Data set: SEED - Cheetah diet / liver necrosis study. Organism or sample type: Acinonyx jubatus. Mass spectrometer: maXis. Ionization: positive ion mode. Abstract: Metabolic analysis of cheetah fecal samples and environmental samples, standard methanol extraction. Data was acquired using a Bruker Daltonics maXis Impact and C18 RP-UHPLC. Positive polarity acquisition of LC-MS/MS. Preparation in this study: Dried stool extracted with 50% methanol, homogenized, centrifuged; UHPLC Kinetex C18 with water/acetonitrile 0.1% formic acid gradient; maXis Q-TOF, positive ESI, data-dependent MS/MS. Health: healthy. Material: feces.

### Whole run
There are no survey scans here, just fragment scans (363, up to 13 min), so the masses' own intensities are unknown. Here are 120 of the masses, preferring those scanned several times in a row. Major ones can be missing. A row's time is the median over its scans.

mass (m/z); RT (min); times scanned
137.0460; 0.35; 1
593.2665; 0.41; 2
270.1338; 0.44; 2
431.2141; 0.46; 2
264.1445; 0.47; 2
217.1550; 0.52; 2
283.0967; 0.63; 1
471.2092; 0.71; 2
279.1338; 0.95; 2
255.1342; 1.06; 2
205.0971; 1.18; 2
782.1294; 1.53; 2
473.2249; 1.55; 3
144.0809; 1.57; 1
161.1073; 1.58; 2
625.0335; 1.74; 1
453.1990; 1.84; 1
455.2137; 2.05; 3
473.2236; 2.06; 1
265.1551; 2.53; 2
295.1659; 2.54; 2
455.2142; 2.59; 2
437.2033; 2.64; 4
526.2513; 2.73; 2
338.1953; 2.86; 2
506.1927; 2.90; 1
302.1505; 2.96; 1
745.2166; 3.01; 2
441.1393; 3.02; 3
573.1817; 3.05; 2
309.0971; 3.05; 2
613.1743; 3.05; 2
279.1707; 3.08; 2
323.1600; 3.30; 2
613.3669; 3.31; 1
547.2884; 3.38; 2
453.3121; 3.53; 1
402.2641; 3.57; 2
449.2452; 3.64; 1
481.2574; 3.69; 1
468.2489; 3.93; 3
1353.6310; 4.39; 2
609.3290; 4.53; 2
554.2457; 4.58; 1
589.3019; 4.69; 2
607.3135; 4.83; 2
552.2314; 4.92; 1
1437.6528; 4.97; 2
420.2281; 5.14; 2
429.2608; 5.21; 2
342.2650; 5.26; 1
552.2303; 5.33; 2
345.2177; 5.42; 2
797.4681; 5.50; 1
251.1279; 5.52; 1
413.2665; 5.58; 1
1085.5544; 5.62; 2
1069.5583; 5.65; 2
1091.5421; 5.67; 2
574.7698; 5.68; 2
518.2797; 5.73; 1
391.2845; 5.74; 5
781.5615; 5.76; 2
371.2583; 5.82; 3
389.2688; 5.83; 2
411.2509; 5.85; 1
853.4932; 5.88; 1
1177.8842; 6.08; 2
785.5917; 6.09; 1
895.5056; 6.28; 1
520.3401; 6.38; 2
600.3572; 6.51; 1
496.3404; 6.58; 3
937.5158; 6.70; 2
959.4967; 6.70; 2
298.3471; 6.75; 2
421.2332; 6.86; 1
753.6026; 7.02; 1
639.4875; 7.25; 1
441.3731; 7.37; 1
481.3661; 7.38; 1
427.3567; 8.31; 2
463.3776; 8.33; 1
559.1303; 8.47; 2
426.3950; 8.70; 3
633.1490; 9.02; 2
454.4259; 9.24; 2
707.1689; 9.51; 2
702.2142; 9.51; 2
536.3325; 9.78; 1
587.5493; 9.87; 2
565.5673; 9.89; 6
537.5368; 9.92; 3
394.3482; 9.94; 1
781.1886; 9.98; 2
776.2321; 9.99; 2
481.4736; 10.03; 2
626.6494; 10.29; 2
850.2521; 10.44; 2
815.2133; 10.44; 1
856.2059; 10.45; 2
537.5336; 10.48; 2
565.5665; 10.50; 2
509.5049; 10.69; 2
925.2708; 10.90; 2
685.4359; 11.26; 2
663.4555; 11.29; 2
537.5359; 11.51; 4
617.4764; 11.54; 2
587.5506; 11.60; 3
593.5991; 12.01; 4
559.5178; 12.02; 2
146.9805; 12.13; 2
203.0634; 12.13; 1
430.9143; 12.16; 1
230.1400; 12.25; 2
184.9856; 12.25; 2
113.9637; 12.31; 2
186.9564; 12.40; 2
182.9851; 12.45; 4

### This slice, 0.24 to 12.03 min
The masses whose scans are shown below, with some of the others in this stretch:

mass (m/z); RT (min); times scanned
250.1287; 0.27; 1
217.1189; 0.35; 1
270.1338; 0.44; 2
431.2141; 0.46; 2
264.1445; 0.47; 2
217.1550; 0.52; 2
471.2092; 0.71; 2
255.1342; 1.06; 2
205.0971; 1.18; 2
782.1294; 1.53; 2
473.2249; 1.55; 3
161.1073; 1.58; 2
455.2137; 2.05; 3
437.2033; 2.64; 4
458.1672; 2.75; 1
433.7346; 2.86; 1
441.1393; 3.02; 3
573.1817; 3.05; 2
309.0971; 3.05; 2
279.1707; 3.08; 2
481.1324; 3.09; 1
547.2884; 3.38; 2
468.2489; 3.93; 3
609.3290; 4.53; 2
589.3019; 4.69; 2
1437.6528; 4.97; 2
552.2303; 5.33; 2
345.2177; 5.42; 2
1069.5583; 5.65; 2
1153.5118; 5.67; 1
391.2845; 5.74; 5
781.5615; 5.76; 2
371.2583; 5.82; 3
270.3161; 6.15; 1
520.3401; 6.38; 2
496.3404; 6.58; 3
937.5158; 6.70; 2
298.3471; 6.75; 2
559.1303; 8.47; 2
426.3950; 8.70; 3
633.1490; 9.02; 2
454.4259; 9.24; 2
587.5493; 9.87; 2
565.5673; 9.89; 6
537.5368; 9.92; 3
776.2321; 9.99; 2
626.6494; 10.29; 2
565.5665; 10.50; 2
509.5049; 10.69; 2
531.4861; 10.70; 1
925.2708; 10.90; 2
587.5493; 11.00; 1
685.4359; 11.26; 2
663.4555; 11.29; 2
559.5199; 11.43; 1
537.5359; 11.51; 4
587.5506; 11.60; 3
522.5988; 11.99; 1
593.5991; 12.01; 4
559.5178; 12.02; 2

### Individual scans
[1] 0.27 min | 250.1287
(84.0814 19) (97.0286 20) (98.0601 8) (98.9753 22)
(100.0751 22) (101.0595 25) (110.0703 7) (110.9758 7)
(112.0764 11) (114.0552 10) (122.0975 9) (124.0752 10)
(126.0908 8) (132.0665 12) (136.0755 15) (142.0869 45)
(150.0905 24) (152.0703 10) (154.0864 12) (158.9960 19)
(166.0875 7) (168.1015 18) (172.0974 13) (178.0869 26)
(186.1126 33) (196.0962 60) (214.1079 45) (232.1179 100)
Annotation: C10H20NO6+; most likely C10H19NO6 as [M+H]+. No structure assigned. Confidence 0.98.
Chance of each structure for C10H19NO6 [M+H]+:
  O=C(O)CCCCNCC1(O)OCC(O)C1O 15%
  O=C(O)CCCCNCC(=O)C(O)C(O)CO (in silico) 8%
  not listed 77%
Peak formulas, by exact mass:
  84.0814 C5H10N+ loss of C5H10O6
  97.0286 C5H5O2+
  98.0601 C5H8NO+ loss of C5H12O5
  100.0751 C5H10NO+ loss of C5H10O5
  101.0595 C5H9O2+ loss of C5H11NO4
  112.0764 C6H10NO+ loss of C4H10O5
  114.0552 C5H8NO2+ loss of C5H12O4
  122.0975 C8H12N+
  124.0752 C7H10NO+
  126.0908 C7H12NO+ loss of C3H8O5
  132.0665 C5H10NO3+ loss of C5H10O3
  136.0755 C8H10NO+
  142.0869 C7H12NO2+ loss of C3H8O4
  150.0905 C9H12NO+
  152.0703 C8H10NO2+
  154.0864 C8H12NO2+
  168.1015 C9H14NO2+
  172.0974 C8H14NO3+ loss of C2H6O3
  178.0869 C10H12NO2+
  186.1126 C9H16NO3+ loss of CH2O2 + H2O
  196.0962 C10H14NO3+ loss of 3 H2O
  214.1079 C10H16NO4+ loss of 2 H2O
  232.1179 C10H18NO5+ loss of H2O

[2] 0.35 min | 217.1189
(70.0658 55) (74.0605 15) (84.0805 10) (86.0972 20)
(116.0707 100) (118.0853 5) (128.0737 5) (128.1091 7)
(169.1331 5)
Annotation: C9H17N2O4+; most likely C9H16N2O4 as [M+H]+. No structure assigned. Confidence 1.00. Likely class: Carboxylic acids and derivatives.
Chance of each structure for C9H16N2O4 [M+H]+:
  H-thr-pro-oh, CC(O)C(N)C(=O)N1CCCC1C(=O)O 13%
  not listed 87%
Peak formulas, by exact mass:
  70.0658 C4H8N+ loss of C5H9NO4
  74.0605 C3H8NO+ loss of C6H9NO3
  84.0805 C5H10N+ loss of C4H7NO4
  86.0972 C5H12N+ loss of C4H5NO4
  116.0707 C5H10NO2+ loss of C4H7NO2

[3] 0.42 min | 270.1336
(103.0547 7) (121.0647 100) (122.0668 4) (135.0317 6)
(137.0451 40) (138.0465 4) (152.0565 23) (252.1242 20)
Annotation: C13H20NO5+; most likely C13H19NO5 as [M+H]+. No structure assigned. Confidence 0.95. Likely class: Phenols.
Peak formulas, by exact mass:
  103.0547 C8H7+ loss of C5H13NO5
  121.0647 C8H9O+ loss of C5H11NO4
  137.0451 C4H9O5+ loss of C9H11N
  252.1242 C13H18NO4+ loss of H2O

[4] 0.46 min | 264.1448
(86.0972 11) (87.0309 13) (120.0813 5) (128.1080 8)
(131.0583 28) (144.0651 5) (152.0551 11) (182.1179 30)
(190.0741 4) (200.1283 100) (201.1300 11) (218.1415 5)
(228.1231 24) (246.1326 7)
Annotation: C11H22NO6+; most likely C11H21NO6 as [M+H]+. No structure assigned. Confidence 0.98. Likely class: Carboxylic acids and derivatives.
Chance of each structure for C11H21NO6 [M+H]+:
  CC(C)CC(NCC(=O)C(O)C(O)CO)C(=O)O 19%
  CC(C)CC(NCC1(O)OCC(O)C1O)C(=O)O (in silico) 16%
  not listed 65%
Peak formulas, by exact mass:
  86.0972 C5H12N+ loss of C6H10O6
  120.0813 C8H10N+
  128.1080 C7H14NO+ loss of C4H8O5
  144.0651 C6H10NO3+ loss of C5H12O3
  152.0551 C4H10NO5+ loss of C7H12O
  182.1179 C10H16NO2+
  200.1283 C10H18NO3+ loss of CH2O2 + H2O
  228.1231 C11H18NO4+ loss of 2 H2O

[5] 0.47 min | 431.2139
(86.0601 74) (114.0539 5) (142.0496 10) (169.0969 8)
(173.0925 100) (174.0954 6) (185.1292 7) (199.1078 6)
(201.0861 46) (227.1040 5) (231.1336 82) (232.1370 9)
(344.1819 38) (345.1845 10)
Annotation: C18H31N4O8+; most likely C18H30N4O8 as [M+H]+. No structure assigned. Confidence 0.98.
Chance of each structure for C18H30N4O8 [M+H]+:
  CC(C)C(NC(=O)C1CC(O)CN1C(=O)C1CC(O)CN1C(=O)C(N)CO)C(=O)O (in silico) 20%
  not listed 80%
Peak formulas, by exact mass:
  86.0601 C4H8NO+
  142.0496 C6H8NO3+
  169.0969 C8H13N2O2+
  173.0925 C7H13N2O3+
  185.1292 C9H17N2O2+
  199.1078 C9H15N2O3+
  231.1336 C10H19N2O4+
  344.1819 C15H26N3O6+ loss of C3H5NO2

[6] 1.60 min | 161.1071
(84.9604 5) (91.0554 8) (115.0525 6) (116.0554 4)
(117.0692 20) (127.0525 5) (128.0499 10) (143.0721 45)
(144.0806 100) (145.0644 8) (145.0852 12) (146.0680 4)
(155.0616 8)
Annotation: Ion formula C10H13N2+; adduct and structure open. Another ion of the same compound would help confirm this. Confidence 0.94.
Peak formulas, by exact mass:
  117.0692 C9H9+ loss of CH4N2
  144.0806 C10H10N+ loss of NH3

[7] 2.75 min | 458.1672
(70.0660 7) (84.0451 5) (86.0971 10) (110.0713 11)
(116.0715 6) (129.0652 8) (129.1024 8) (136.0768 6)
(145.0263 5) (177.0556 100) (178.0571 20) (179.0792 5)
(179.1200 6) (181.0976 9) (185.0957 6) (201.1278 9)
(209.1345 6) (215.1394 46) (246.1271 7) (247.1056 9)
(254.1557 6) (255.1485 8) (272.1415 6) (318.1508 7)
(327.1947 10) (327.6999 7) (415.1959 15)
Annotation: By mass alone: 129.1024 C6H13N2O+, 110.0713 C5H8N3+, 86.0971 C5H12N+, 84.0451 C4H6NO+.

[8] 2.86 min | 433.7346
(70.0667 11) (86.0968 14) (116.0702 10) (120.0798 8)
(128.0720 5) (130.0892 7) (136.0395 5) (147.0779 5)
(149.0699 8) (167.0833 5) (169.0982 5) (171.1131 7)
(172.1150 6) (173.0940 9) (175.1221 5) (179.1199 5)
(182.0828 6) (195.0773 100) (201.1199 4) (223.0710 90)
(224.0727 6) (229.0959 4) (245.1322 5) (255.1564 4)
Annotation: By mass alone: 171.1131 C8H15N2O2+, 116.0702 C5H10NO2+, 86.0968 C5H12N+.

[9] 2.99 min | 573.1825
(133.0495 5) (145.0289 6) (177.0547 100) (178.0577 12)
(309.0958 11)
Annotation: Best ion formula, uncertain: C25H33O15+. Confidence 0.77.
Peak formulas, by exact mass:
  133.0495 C5H9O4+
  145.0289 C9H5O2+
  177.0547 C10H9O3+
  309.0958 C15H17O7+

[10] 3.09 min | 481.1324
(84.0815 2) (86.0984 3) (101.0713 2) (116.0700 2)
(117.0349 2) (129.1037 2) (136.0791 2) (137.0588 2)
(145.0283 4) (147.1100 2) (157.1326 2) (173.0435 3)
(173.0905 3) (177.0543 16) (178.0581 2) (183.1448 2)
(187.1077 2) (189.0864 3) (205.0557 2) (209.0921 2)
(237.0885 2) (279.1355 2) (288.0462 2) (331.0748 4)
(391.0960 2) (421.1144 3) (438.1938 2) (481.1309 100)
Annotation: By mass alone: 116.0700 C5H10NO2+, 101.0713 C4H9N2O+, 84.0815 C5H10N+.

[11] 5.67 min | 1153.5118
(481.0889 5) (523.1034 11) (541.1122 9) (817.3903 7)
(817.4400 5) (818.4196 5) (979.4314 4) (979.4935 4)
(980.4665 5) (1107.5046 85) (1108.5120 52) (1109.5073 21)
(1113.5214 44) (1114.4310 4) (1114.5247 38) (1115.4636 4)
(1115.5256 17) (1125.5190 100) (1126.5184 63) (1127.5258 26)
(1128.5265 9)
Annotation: Precursor loses CO to 1125.5190, CH2O2 to 1107.5046.

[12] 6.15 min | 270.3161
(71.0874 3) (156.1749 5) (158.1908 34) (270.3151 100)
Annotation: Ion formula C18H40N+; adduct and structure open. Confidence 1.00. Likely class: Organonitrogen compounds.
Peak formulas, by exact mass:
  156.1749 C10H22N+ loss of C8H18
  158.1908 C10H24N+ loss of C8H16
  270.3151 C18H40N+ precursor

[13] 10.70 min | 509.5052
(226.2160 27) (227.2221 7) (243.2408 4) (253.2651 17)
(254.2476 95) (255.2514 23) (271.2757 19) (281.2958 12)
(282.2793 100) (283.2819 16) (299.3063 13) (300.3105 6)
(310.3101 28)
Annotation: Tentatively N-[2-(tetradecanoylamino)ethyl]hexadecanamide, CCCCCCCCCCCCCCCC(=O)NCCNC(=O)CCCCCCCCCCCCC or a related isomer (C32H64N2O2, [M+H]+). Confidence 0.50.
Peak formulas, by exact mass:
  226.2160 C14H28NO+
  253.2651 C16H33N2+
  254.2476 C16H32NO+
  271.2757 C16H35N2O+
  281.2958 C18H37N2+
  282.2793 C18H36NO+
  299.3063 C18H39N2O+
  310.3101 C20H40NO+ loss of C12H25NO

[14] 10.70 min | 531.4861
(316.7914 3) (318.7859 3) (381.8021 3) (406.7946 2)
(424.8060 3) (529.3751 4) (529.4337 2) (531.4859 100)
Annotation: Comes out with scan 13, and together they fit one molecule, C32H64N2O2, as [M+H]+ there and [M+Na]+ here. That would make the ion C32H64N2NaO2+.

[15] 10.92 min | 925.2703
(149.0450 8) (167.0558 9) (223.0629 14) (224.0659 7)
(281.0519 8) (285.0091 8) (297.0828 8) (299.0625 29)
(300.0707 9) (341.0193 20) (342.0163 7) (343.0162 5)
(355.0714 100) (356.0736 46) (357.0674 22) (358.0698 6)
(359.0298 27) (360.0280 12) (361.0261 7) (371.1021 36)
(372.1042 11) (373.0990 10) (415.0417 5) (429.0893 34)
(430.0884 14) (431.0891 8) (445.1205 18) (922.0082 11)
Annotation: Reads as siloxane background ion. Confidence 0.95.

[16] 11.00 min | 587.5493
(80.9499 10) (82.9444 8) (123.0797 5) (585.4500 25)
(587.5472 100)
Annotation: Reads as inorganic or metal-containing ion. A better scan would help confirm this. Confidence 0.78.

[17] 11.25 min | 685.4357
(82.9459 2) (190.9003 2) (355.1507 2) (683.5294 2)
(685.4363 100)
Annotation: Reads as siloxane background ion. A better scan would help confirm this. Confidence 0.93.

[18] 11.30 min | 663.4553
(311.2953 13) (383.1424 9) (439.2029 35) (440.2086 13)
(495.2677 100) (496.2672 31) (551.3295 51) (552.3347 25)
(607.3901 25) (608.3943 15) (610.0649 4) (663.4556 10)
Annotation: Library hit: Tris(2,4-di-tert-butylphenyl)phosphate; C42H63O4P; [M+H]+; c1(C(C)(C)C)cc(C(C)(C)C)ccc1OP(=O)(Oc1ccc(C(C)(C)C)cc1C(C)(C)C)Oc1ccc(C(C)(C)C)cc1C(C)(C)C. (Organic phosphoric acids and derivatives).
Peak formulas, by exact mass:
  383.1424 C22H24O4P+
  439.2029 C26H32O4P+
  495.2677 C30H40O4P+ loss of C12H24
  551.3295 C34H48O4P+ loss of C8H16
  607.3901 C38H56O4P+ loss of C4H8
  663.4556 C42H64O4P+ precursor

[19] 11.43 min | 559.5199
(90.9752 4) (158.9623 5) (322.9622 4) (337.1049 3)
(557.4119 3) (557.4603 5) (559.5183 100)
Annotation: Reads as inorganic or metal-containing ion. A better scan would help confirm this. Confidence 0.78.

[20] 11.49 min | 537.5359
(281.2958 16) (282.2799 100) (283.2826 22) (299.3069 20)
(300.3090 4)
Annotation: Tentatively N-[2-(hexadecanoylamino)ethyl]hexadecanamide, CCCCCCCCCCCCCCCC(=O)NCCNC(=O)CCCCCCCCCCCCCCC or a related isomer (C34H68N2O2, [M+H]+). Confidence 0.68. Likely class: Fatty Acyls.
Peak formulas, by exact mass:
  281.2958 C18H37N2+
  282.2799 C18H36NO+
  299.3069 C18H39N2O+

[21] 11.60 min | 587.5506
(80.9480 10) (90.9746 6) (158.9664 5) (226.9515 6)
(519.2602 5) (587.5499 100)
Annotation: Reads as inorganic or metal-containing ion. Confidence 0.65.

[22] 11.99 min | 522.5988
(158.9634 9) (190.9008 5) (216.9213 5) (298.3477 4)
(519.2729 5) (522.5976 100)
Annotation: Best ion formula, uncertain: C36H76N+. A better scan would help confirm this.

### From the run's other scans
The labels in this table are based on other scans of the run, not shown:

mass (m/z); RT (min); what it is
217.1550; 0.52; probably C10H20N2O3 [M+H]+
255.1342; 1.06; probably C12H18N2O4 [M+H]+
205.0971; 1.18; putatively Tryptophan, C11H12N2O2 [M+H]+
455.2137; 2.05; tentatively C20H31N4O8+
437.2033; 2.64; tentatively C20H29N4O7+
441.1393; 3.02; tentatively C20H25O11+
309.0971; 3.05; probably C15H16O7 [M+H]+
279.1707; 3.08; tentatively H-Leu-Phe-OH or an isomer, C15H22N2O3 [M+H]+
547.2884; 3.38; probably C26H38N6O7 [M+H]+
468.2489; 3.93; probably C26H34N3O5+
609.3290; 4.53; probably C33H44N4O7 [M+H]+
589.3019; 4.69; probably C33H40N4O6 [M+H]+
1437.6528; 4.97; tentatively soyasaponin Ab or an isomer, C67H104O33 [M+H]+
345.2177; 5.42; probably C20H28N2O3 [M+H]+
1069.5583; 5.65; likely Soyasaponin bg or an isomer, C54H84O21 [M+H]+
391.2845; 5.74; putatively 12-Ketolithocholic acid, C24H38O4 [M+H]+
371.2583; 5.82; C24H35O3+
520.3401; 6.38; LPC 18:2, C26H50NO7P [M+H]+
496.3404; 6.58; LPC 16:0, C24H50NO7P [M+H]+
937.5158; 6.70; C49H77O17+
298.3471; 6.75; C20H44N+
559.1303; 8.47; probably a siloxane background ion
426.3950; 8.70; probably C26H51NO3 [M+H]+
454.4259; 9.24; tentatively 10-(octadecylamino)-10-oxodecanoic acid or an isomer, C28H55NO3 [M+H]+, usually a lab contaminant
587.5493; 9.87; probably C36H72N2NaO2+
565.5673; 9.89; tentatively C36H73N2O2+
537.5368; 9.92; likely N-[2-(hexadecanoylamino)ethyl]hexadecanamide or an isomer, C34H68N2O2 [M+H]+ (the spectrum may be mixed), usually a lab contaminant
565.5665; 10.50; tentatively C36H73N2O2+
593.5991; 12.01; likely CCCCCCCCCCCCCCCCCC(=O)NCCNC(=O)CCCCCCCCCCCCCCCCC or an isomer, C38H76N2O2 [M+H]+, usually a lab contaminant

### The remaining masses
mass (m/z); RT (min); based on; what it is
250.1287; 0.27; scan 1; probably C10H19NO6 [M+H]+
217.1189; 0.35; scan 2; probably C9H16N2O4 [M+H]+
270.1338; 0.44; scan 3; probably C13H19NO5 [M+H]+
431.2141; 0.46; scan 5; probably C18H30N4O8 [M+H]+
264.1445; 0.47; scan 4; probably C11H21NO6 [M+H]+
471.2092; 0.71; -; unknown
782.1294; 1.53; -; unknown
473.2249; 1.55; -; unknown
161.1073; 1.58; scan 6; probably C10H13N2+
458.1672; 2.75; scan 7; unknown
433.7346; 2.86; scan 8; unknown
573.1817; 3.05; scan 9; tentatively C25H33O15+
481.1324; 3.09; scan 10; unknown
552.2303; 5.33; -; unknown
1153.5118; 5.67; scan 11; unknown
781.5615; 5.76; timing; probably [2M+H]+ of the molecule that gives 391.2845 (putatively 12-Ketolithocholic acid)
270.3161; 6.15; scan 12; C18H40N+
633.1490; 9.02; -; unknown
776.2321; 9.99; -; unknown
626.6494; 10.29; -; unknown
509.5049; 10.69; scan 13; tentatively N-[2-(tetradecanoylamino)ethyl]hexadecanamide or an isomer, C32H64N2O2 [M+H]+, usually a lab contaminant
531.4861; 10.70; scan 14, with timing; probably [M+Na]+ of the molecule that gives 509.5049 (C32H64N2O2), usually a lab contaminant
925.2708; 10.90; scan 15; probably a siloxane background ion
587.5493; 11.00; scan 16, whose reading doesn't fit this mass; unknown
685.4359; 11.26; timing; probably [M+Na]+ of the molecule that gives 663.4555 (putatively Tris(2,4-di-tert-butylphenyl)phosphate), usually a lab contaminant
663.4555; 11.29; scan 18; putatively Tris(2,4-di-tert-butylphenyl)phosphate, C42H63O4P [M+H]+, usually a lab contaminant
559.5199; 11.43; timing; probably [M+Na]+ of the molecule that gives 537.5359 (tentatively N-[2-(hexadecanoylamino)ethyl]hexadecanamide or an isomer), usually a lab contaminant
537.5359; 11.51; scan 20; tentatively N-[2-(hexadecanoylamino)ethyl]hexadecanamide or an isomer, C34H68N2O2 [M+H]+, usually a lab contaminant
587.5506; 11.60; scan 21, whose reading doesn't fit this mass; unknown
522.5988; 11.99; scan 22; tentatively C36H76N+
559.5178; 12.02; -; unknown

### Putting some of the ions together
- At 5.74 min, 2 masses probably come from one molecule, putatively 12-Ketolithocholic acid (C24H38O4): 391.2845 [M+H]+ and 781.5615 [2M+H]+.
- At 10.69 min, 2 masses probably come from one molecule, tentatively N-[2-(tetradecanoylamino)ethyl]hexadecanamide or an isomer (C32H64N2O2), usually a lab contaminant: 509.5049 [M+H]+ and 531.4861 [M+Na]+.
- At 11.29 min, 2 masses probably come from one molecule, putatively Tris(2,4-di-tert-butylphenyl)phosphate (C42H63O4P), usually a lab contaminant: 663.4555 [M+H]+ and 685.4359 [M+Na]+.
- At 11.51 min, 2 masses probably come from one molecule, tentatively N-[2-(hexadecanoylamino)ethyl]hexadecanamide or an isomer (C34H68N2O2), usually a lab contaminant: 537.5359 [M+H]+ and 559.5199 [M+Na]+.